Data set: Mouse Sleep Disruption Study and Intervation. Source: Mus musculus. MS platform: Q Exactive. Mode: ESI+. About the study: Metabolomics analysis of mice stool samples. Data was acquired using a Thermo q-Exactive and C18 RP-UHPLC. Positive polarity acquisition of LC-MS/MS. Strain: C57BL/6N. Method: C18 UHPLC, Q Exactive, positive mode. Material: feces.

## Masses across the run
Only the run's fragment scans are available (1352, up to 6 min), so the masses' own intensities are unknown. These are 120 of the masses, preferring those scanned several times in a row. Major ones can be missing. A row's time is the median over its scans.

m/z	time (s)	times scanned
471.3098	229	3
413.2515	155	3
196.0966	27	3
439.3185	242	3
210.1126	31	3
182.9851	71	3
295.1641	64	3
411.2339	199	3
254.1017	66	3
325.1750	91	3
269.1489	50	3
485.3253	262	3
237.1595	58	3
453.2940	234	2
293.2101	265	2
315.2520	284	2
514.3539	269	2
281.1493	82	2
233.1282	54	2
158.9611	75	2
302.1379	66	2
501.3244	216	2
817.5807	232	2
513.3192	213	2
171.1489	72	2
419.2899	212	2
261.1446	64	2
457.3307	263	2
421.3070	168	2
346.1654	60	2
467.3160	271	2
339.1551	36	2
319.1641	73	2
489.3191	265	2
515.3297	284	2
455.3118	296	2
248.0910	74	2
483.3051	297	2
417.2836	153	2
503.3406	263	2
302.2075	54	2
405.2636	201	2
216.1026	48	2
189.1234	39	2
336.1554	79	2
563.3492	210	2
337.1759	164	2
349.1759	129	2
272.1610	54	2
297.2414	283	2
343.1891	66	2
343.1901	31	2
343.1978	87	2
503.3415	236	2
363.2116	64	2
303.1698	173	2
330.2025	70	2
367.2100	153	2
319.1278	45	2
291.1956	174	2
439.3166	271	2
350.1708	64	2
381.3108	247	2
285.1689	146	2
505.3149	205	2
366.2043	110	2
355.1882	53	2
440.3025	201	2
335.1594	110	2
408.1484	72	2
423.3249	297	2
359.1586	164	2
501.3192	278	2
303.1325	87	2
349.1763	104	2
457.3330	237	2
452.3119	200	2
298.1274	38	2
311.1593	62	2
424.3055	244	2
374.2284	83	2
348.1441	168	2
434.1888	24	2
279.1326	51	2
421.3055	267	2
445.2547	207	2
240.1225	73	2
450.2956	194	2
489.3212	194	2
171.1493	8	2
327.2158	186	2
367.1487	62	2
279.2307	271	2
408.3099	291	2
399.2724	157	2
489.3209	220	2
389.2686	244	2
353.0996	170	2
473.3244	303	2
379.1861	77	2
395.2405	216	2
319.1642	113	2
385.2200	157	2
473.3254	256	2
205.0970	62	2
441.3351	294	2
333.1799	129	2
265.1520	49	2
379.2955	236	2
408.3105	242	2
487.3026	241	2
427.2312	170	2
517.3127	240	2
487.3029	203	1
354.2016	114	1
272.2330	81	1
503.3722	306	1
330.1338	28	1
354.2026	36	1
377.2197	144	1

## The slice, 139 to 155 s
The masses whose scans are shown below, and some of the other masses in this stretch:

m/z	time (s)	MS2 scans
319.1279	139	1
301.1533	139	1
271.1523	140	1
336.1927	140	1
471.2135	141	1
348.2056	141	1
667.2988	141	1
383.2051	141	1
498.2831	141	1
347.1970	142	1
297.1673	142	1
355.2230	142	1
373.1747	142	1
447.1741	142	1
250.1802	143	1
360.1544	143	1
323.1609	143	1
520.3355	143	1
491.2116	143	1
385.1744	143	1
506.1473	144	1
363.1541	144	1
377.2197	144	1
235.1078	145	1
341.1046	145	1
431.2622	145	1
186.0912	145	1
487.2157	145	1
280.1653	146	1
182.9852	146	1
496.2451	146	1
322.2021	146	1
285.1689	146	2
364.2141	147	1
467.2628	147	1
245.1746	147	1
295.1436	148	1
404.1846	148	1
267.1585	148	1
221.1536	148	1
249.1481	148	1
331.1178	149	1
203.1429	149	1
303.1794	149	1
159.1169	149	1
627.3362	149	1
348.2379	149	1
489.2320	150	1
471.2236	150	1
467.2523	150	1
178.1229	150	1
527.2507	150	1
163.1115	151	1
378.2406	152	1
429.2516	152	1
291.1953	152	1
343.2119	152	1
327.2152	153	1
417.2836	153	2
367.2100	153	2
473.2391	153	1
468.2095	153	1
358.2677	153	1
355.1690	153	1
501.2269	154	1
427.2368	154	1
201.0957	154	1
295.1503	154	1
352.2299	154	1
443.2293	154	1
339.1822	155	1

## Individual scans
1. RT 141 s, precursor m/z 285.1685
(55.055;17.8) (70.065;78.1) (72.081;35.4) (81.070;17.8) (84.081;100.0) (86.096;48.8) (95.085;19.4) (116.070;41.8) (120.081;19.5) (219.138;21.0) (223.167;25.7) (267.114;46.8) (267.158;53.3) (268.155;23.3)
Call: Losses from the precursor: H2O to 267.158. Fragments with one fitting formula: 95.085 C7H11+, 86.096 C5H12N+, 84.081 C5H10N+, 81.070 C6H9+, 72.081 C4H10N+, 70.065 C4H8N+, 55.055 C4H7+. No confident formula. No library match.

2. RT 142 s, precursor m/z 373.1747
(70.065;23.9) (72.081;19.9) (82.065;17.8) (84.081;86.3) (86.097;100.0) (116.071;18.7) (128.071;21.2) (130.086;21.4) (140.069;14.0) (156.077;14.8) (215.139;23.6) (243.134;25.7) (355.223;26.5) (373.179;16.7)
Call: Tentative composition C20H25N2O5+. This ion alone may not settle the call.
Peaks:
373.179 precursor
243.134 C11H19N2O4+ (C9H6O lost)
215.139 C10H19N2O3+ (C10H6O2 lost)
140.069 C7H10NO2+
128.071 C6H10NO2+
116.071 C5H10NO2+
86.097 C5H12N+
84.081 C5H10N+
82.065 C5H8N+
72.081 C4H10N+
70.065 C4H8N+

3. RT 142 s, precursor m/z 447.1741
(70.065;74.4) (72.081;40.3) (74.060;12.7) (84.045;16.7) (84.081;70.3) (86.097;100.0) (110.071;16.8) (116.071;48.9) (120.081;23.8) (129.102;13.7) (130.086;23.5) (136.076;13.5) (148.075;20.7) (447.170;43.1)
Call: Fragments with one fitting formula: 116.071 C5H10NO2+, 86.097 C5H12N+, 84.081 C5H10N+, 84.045 C4H6NO+, 74.060 C3H8NO+, 72.081 C4H10N+, 70.065 C4H8N+. Formula candidates: C22H27N2O8+, score 0.08. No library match.

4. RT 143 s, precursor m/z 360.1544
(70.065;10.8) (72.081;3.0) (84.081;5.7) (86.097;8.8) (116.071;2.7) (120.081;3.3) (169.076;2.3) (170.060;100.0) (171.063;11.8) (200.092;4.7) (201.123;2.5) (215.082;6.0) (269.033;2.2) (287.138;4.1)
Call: Tentative composition C18H22N3O5+. This ion alone may not settle the call.
Peaks:
287.138 C16H19N2O3+ (C2H3NO2 lost)
215.082 C12H11N2O2+ (C6H11NO3 lost)
200.092 C9H14NO4+ (C9H8N2O lost)
170.060 C11H8NO+ (C7H14N2O4 lost)
86.097 C5H12N+
84.081 C5H10N+
70.065 C4H8N+

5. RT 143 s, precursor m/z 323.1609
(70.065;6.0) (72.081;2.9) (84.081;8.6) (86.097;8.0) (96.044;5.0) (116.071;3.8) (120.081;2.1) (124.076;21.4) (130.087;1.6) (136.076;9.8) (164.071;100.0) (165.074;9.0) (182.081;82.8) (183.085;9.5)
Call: Tentative composition C16H23N2O5+.
Peaks:
182.081 C9H12NO3+ (C7H11NO2 lost)
164.071 C9H10NO2+ (C7H13NO3 lost)
136.076 C8H10NO+ (C8H13NO4 lost)
124.076 C7H10NO+ (C9H13NO4 lost)
96.044 C5H6NO+
86.097 C5H12N+
84.081 C5H10N+
70.065 C4H8N+

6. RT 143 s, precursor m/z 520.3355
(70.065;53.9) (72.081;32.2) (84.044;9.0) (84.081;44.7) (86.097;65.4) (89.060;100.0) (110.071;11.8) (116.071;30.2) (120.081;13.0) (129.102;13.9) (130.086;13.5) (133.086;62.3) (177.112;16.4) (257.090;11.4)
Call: Tentative composition C22H50NO12+. Class: Organooxygen compounds.
Peaks:
257.090 C11H15NO6+•
177.112 C8H17O4+
133.086 C6H13O3+
89.060 C4H9O2+

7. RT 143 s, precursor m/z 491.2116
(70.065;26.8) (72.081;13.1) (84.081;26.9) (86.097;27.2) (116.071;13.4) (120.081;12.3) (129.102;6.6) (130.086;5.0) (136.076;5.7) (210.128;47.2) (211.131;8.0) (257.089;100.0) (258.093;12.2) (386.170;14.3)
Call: Fragments with one fitting formula: 116.071 C5H10NO2+, 86.097 C5H12N+, 84.081 C5H10N+, 72.081 C4H10N+, 70.065 C4H8N+. No confident formula. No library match.

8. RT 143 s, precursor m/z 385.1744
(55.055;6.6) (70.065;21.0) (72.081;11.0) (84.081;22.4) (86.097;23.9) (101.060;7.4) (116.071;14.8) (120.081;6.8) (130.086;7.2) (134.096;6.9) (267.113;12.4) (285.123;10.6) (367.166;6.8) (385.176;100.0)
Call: Losses from the precursor: H2O to 367.166. Formula candidates: C21H25N2O5+, score 0.77. The first would be C21H24N2O5 as [M+H]+. Under C21H25N2O5+: peaks explained: 367.166 C21H23N2O4+, 285.123 C16H17N2O3+, 267.113 C16H15N2O2+, 134.096 C9H12N+, 116.071 C5H10NO2+, 101.060 C5H9O2+, 86.097 C5H12N+, 84.081 C5H10N+, 72.081 C4H10N+, 70.065 C4H8N+, 55.055 C4H7+. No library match.

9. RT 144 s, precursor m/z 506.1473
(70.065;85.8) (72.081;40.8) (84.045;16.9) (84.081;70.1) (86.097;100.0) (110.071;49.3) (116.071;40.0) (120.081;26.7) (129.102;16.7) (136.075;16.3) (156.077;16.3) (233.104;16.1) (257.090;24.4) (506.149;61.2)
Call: Fragments with one fitting formula: 116.071 C5H10NO2+, 86.097 C5H12N+, 84.081 C5H10N+, 84.045 C4H6NO+, 72.081 C4H10N+, 70.065 C4H8N+. No confident formula. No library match.

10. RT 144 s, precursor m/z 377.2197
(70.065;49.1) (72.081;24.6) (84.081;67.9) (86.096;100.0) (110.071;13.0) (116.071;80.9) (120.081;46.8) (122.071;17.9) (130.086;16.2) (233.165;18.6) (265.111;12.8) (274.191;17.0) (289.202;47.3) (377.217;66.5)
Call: Fragments with one fitting formula: 116.071 C5H10NO2+, 86.096 C5H12N+, 84.081 C5H10N+, 72.081 C4H10N+, 70.065 C4H8N+. Formula candidates: C24H29N2O2+, score 0.36. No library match.

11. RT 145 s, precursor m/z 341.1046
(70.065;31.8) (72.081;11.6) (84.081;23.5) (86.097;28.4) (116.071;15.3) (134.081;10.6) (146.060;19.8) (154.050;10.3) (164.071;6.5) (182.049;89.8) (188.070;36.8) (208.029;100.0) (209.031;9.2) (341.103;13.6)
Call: Fragments with one fitting formula: 134.081 C5H12NO3+, 116.071 C5H10NO2+, 86.097 C5H12N+, 84.081 C5H10N+, 72.081 C4H10N+, 70.065 C4H8N+. No confident formula. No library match.

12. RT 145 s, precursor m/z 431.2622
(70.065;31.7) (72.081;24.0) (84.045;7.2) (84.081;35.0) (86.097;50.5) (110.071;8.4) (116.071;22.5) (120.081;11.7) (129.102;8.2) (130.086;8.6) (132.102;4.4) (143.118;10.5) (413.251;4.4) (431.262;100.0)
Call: Fragments with one fitting formula: 116.071 C5H10NO2+, 86.097 C5H12N+, 84.081 C5H10N+, 84.045 C4H6NO+, 72.081 C4H10N+, 70.065 C4H8N+. Formula candidates: C23H35N4O4+, score 0.12. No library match.

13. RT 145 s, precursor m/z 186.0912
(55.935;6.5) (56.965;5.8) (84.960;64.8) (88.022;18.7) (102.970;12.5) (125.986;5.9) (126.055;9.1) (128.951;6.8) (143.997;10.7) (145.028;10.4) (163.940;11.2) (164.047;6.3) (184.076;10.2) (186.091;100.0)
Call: Likely calcium adduct ion: CaC6H16N3O+.

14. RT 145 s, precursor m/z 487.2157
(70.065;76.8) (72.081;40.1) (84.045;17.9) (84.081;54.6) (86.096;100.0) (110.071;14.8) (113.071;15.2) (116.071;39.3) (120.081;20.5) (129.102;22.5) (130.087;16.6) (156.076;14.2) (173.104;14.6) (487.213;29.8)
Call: Fragments with one fitting formula: 116.071 C5H10NO2+, 113.071 C5H9N2O+, 86.096 C5H12N+, 84.081 C5H10N+, 84.045 C4H6NO+, 72.081 C4H10N+, 70.065 C4H8N+. No confident formula. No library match.

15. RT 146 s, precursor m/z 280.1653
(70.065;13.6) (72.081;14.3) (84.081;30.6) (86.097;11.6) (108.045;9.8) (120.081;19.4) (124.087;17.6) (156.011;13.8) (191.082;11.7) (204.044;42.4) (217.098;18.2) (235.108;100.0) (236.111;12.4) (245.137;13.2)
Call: Tentative composition C14H22N3O3+.
Peaks:
235.108 C12H15N2O3+ (C2H7N lost)
217.098 C12H13N2O2+
191.082 C10H11N2O2+ (C4H11NO lost)
124.087 C6H10N3+ (C8H12O3 lost)
108.045 C6H6NO+ (C8H16N2O2 lost)
86.097 C5H12N+ (C9H10N2O3 lost)
84.081 C5H10N+ (C9H12N2O3 lost)
72.081 C4H10N+
70.065 C4H8N+

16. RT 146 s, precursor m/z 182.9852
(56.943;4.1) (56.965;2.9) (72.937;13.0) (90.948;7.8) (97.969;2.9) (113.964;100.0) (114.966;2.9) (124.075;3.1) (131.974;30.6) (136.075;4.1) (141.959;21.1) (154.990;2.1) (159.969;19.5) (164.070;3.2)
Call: Likely inorganic or metal-containing ion.

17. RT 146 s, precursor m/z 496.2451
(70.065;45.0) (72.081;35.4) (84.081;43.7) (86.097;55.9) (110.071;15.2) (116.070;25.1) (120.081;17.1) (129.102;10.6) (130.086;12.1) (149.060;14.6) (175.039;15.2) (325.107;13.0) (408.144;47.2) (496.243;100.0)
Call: Tentative composition C27H34N3O6+.
Peaks:
496.243 precursor
408.144 C23H22NO6+ (C4H12N2 lost)
325.107 C19H17O5+ (C8H17N3O lost)
175.039 C10H7O3+
149.060 C9H9O2+
129.102 C6H13N2O+
116.070 C5H10NO2+
110.071 C5H8N3+
86.097 C5H12N+
84.081 C5H10N+
72.081 C4H10N+
70.065 C4H8N+
Chance of each structure for C27H33N3O6 [M+H]+:
COc1c2ccc(c1OC)Oc1cc(ccc1O)C=CC(=O)NCCCNCCCCNC(=O)C=C2 (0.09)
COc1cc2cc(OC)c1C=CC(=O)NCCCCNCCCNC(=O)C=Cc1ccc(O)c(c1)O2 (0.05)
COc1cc2ccc1Oc1cc(cc(OC)c1O)C=CC(=O)NCCCCNCCCNC(=O)C=C2 (in silico) (0.04)
something else (0.82)

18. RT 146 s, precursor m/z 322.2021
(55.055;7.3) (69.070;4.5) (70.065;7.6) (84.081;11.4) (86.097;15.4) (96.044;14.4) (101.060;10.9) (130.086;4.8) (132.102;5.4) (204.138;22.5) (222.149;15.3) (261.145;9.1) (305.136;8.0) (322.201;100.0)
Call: Tentative composition C18H28NO4+. The call may need more than this one scan.
Peaks:
322.201 precursor
222.149 C13H20NO2+ (C5H8O2 lost)
204.138 C13H18NO+ (C5H10O3 lost)
132.102 C6H14NO2+ (C12H14O2 lost)
101.060 C5H9O2+
96.044 C5H6NO+
86.097 C5H12N+
84.081 C5H10N+
70.065 C4H8N+
69.070 C5H9+
55.055 C4H7+

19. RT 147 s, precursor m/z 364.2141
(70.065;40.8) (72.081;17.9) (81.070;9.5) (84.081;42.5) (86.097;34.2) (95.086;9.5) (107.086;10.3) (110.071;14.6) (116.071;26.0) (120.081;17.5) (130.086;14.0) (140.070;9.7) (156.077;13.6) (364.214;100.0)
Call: Fragments with one fitting formula: 116.071 C5H10NO2+, 107.086 C8H11+, 95.086 C7H11+, 86.097 C5H12N+, 84.081 C5H10N+, 81.070 C6H9+, 72.081 C4H10N+, 70.065 C4H8N+. No confident formula. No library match.

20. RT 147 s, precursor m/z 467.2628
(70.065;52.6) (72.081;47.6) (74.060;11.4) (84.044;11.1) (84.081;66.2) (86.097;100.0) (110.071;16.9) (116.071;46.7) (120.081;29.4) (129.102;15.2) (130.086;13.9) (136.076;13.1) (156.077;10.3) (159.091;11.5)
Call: Fragments with one fitting formula: 159.091 C10H11N2+, 116.071 C5H10NO2+, 86.097 C5H12N+, 84.081 C5H10N+, 84.044 C4H6NO+, 74.060 C3H8NO+, 72.081 C4H10N+, 70.065 C4H8N+. No confident formula. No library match.

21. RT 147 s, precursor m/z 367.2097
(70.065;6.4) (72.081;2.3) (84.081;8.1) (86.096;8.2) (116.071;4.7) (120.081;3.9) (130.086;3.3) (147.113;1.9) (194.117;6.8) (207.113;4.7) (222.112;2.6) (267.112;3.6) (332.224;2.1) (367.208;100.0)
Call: Fragments with one fitting formula: 116.071 C5H10NO2+, 86.096 C5H12N+, 84.081 C5H10N+, 72.081 C4H10N+, 70.065 C4H8N+. No confident formula. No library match.

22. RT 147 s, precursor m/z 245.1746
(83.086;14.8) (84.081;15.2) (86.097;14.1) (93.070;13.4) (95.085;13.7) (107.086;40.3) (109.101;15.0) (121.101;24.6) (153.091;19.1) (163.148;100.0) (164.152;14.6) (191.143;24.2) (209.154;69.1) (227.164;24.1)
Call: Losses from the precursor: H2O to 227.164, 2 H2O to 209.154, 3 H2O to 191.143. Fragments with one fitting formula: 109.101 C8H13+, 95.085 C7H11+, 86.097 C5H12N+, 84.081 C5H10N+, 83.086 C6H11+. No confident formula. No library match.

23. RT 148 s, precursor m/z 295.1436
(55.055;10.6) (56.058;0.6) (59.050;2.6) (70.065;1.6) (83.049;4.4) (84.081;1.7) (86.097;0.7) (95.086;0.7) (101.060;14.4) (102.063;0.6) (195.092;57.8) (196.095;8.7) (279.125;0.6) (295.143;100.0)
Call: [M+H]+ of C18H18N2O2; best candidate, uncertain: 5-(2-phenylbenzimidazol-1-yl)pentanoic acid, O=C(O)CCCCn1c(-c2ccccc2)nc2ccccc21.
Peaks:
295.143 precursor
195.092 C13H11N2+ (C5H8O2 lost)
101.060 C5H9O2+ (C13H10N2 lost)
83.049 C5H7O+
59.050 C3H7O+
55.055 C4H7+
Chance of each structure for C18H18N2O2 [M+H]+:
5-(2-phenylbenzimidazol-1-yl)pentanoic acid, O=C(O)CCCCn1c(-c2ccccc2)nc2ccccc21 (0.62)
5-(acridin-9-ylamino)pentanoic acid, O=C(O)CCCCNc1c2ccccc2nc2ccccc12 (0.03)
something else (0.35)

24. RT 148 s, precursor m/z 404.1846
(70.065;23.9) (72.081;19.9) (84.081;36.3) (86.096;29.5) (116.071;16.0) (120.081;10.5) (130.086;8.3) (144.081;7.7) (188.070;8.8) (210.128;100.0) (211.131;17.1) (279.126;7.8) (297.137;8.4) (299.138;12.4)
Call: Fragments with one fitting formula: 144.081 C10H10N+, 116.071 C5H10NO2+, 86.096 C5H12N+, 84.081 C5H10N+, 72.081 C4H10N+, 70.065 C4H8N+. Formula candidates: C17H30N3O6S+, score 0.15. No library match.

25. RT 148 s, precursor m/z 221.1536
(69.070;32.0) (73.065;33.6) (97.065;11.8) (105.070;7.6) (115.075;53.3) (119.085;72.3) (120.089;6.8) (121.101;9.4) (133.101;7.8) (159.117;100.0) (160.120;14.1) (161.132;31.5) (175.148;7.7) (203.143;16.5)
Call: Likely formula C14H20O2 ([M+H]+, ion C14H21O2+).
Peaks:
203.143 C14H19O+ (H2O lost)
175.148 C13H19+ (CH2O2 lost)
161.132 C12H17+ (C2H4O2 lost)
159.117 C12H15+ (C2H6O2 lost)
133.101 C10H13+ (C4H8O2 lost)
121.101 C9H13+ (C5H8O2 lost)
119.085 C9H11+ (C5H10O2 lost)
115.075 C6H11O2+ (C8H10 lost)
105.070 C8H9+ (C6H12O2 lost)
97.065 C6H9O+ (C8H12O lost)
73.065 C4H9O+ (C10H12O lost)
69.070 C5H9+ (C9H12O2 lost)

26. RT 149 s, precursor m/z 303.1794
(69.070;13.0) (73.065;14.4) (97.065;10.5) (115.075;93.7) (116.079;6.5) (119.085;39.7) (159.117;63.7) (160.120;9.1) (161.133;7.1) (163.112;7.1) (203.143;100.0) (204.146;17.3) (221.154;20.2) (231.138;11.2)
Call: Likely formula C15H26O6 ([M+H]+, ion C15H27O6+).
Peaks:
231.138 C15H19O2+
221.154 C14H21O2+
203.143 C14H19O+
163.112 C11H15O+
161.133 C12H17+
159.117 C12H15+
119.085 C9H11+
115.075 C6H11O2+ (C9H16O4 lost)
97.065 C6H9O+
73.065 C4H9O+
69.070 C5H9+

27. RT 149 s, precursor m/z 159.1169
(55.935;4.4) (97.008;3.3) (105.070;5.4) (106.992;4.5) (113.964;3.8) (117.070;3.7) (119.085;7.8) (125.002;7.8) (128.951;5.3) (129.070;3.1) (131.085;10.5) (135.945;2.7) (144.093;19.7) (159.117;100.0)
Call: Tentative composition C12H15+.
Peaks:
159.117 precursor
144.093 C11H12+•
131.085 C10H11+ (C2H4 lost)
129.070 C10H9+ (C2H6 lost)
119.085 C9H11+ (C3H4 lost)
117.070 C9H9+ (C3H6 lost)
105.070 C8H9+ (C4H6 lost)

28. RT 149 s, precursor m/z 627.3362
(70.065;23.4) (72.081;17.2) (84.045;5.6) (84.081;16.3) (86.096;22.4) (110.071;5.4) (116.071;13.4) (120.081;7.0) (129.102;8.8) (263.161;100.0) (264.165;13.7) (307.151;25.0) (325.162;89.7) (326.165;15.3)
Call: Elutes with scan 26, and the two masses fit one molecule, C15H26O6, as [M+H]+ there and [2M+Na]+ here. From this scan alone: Fragments with one fitting formula: 116.071 C5H10NO2+, 86.096 C5H12N+, 84.081 C5H10N+, 84.045 C4H6NO+, 72.081 C4H10N+, 70.065 C4H8N+. No confident formula. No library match.

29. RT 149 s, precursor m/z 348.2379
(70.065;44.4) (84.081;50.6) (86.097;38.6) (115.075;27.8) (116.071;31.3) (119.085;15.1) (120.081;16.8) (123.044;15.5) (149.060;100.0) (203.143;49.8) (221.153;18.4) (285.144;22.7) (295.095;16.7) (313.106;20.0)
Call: Tentative composition C17H34NO6+. The call may need more than this one scan.
Peaks:
221.153 C14H21O2+
203.143 C14H19O+
149.060 C9H9O2+
123.044 C7H7O2+
119.085 C9H11+
115.075 C6H11O2+

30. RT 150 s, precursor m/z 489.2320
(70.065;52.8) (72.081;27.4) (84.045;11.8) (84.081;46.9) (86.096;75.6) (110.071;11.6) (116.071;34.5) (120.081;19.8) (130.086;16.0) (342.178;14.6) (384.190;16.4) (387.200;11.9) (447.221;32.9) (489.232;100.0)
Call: Losses from the precursor: C2H2O to 447.221. Fragments with one fitting formula: 116.071 C5H10NO2+, 86.096 C5H12N+, 84.081 C5H10N+, 84.045 C4H6NO+, 72.081 C4H10N+, 70.065 C4H8N+. No confident formula. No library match.

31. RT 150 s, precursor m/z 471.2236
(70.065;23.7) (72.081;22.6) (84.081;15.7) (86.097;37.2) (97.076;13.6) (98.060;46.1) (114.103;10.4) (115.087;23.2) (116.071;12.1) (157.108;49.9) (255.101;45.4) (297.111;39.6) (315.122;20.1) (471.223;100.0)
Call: Fragments with one fitting formula: 116.071 C5H10NO2+, 115.087 C5H11N2O+, 97.076 C5H9N2+, 86.097 C5H12N+, 84.081 C5H10N+, 72.081 C4H10N+, 70.065 C4H8N+. Formula candidates: C24H31N4O6+, score 0.50. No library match.

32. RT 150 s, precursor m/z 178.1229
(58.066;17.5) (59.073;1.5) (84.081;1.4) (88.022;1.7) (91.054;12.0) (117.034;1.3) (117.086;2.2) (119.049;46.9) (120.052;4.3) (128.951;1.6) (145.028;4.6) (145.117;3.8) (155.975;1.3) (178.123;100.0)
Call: Composition C11H16NO+; not identified further.
Peaks:
178.123 precursor
119.049 C8H7O+ (C3H9N lost)
91.054 C7H7+ (C4H9NO lost)
58.066 C3H8N+ (C8H8O lost)
Chance of each structure for C11H16NO [M]+:
(3-formylphenyl)methyl-trimethylazanium, C[N+](C)(C)Cc1cccc(C=O)c1 (0.34)
(2-formylphenyl)methyl-trimethylazanium, C[N+](C)(C)Cc1ccccc1C=O (0.27)
trimethyl(phenacyl)azanium, C[N+](C)(C)CC(=O)c1ccccc1 (0.16)
(4-formylphenyl)methyl-trimethylazanium, C[N+](C)(C)Cc1ccc(C=O)cc1 (0.04)
something else (0.19)

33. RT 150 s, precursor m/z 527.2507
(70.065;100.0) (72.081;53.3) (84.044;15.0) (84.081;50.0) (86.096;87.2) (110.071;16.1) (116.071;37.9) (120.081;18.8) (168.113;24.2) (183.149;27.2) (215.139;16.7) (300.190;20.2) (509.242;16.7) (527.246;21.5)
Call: Tentative composition C25H36N4NaO7+. This ion alone may not settle the call.
Peaks:
527.246 precursor
215.139 C10H19N2O3+
183.149 C10H19N2O+
168.113 C8H14N3O+
116.071 C5H10NO2+
110.071 C5H8N3+
86.096 C5H12N+
84.081 C5H10N+
84.044 C4H6NO+
72.081 C4H10N+
70.065 C4H8N+

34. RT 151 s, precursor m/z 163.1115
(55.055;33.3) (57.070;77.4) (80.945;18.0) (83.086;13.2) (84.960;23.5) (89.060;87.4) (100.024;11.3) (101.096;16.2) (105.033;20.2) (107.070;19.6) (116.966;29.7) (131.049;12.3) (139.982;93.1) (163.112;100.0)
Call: Tentative composition C11H15O+. The call may need more than this one scan. Much of the strong signal is not assigned to this ion.

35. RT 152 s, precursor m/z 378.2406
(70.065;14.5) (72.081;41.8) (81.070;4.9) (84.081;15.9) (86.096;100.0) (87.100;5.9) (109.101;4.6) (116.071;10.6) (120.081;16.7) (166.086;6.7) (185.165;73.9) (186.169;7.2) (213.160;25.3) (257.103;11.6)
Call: [M+H]+ of C20H31N3O4; a weak lead is Val-Ile-Phe, CCC(C)C(NC(=O)C(N)C(C)C)C(=O)NC(Cc1ccccc1)C(=O)O or something close to it.
Peaks:
213.160 C11H21N2O2+ (C9H11NO2 lost)
185.165 C10H21N2O+ (C10H11NO3 lost)
166.086 C9H12NO2+
116.071 C5H10NO2+
109.101 C8H13+
86.096 C5H12N+
84.081 C5H10N+
81.070 C6H9+
72.081 C4H10N+
70.065 C4H8N+

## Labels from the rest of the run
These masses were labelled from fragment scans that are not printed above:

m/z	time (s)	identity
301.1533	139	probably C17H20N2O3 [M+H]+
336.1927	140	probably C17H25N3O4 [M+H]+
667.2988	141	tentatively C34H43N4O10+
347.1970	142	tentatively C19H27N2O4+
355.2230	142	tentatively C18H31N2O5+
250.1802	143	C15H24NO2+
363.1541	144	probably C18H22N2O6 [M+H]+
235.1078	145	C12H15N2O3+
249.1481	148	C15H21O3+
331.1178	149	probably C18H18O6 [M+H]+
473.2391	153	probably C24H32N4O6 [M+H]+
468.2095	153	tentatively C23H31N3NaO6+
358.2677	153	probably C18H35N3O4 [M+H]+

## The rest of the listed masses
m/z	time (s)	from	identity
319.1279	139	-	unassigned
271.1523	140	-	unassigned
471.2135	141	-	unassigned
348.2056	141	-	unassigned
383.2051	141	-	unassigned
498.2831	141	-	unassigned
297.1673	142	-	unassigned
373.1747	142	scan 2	tentatively C20H25N2O5+
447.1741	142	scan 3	unassigned
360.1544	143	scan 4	tentatively C18H22N3O5+
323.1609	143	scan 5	tentatively C16H23N2O5+
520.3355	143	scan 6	tentatively C22H50NO12+
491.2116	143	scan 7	unassigned
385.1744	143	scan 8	unassigned
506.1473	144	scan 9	unassigned
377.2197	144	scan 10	unassigned
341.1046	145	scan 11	unassigned
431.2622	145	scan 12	unassigned
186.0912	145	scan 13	probably a calcium adduct ion
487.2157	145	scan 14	unassigned
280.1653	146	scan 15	tentatively C14H22N3O3+
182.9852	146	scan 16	probably an inorganic or metal-containing ion
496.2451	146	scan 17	tentatively C27H34N3O6+
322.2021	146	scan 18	tentatively C18H28NO4+
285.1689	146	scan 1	unassigned
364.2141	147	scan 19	unassigned
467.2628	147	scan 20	unassigned
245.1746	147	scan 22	unassigned
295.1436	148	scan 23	tentatively 5-(2-phenylbenzimidazol-1-yl)pentanoic acid, C18H18N2O2 [M+H]+
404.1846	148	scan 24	unassigned
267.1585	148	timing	probably [M+H-2H2O]+ of the molecule that gives 303.1794 (C15H26O6)
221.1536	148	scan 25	probably C14H20O2 [M+H]+
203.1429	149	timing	probably [M+H-H2O]+ of the molecule that gives 221.1536 (C14H20O2)
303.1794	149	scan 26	probably C15H26O6 [M+H]+
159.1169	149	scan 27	tentatively C12H15+
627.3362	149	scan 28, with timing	probably [2M+Na]+ of the molecule that gives 303.1794 (C15H26O6)
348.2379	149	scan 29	tentatively C17H34NO6+
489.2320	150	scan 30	unassigned
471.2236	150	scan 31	unassigned
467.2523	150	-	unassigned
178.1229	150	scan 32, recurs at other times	C11H16NO+ (perhaps background, or a peak's tail)
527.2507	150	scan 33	tentatively C25H36N4NaO7+
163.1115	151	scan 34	tentatively C11H15O+ (the spectrum may be mixed)
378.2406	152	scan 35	tentatively Val-Ile-Phe or an isomer, C20H31N3O4 [M+H]+
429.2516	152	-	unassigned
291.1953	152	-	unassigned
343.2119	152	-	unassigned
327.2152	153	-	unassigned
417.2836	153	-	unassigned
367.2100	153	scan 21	unassigned
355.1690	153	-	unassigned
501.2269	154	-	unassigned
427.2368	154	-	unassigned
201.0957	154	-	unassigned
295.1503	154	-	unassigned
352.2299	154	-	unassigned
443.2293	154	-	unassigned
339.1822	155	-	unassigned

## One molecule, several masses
- At 148 s, 2 masses probably come from one molecule, C14H20O2: 221.1536 [M+H]+ and 203.1429 [M+H-H2O]+.
- At 149 s, 3 masses probably come from one molecule, C15H26O6: 303.1794 [M+H]+, 267.1585 [M+H-2H2O]+ and 627.3362 [2M+Na]+.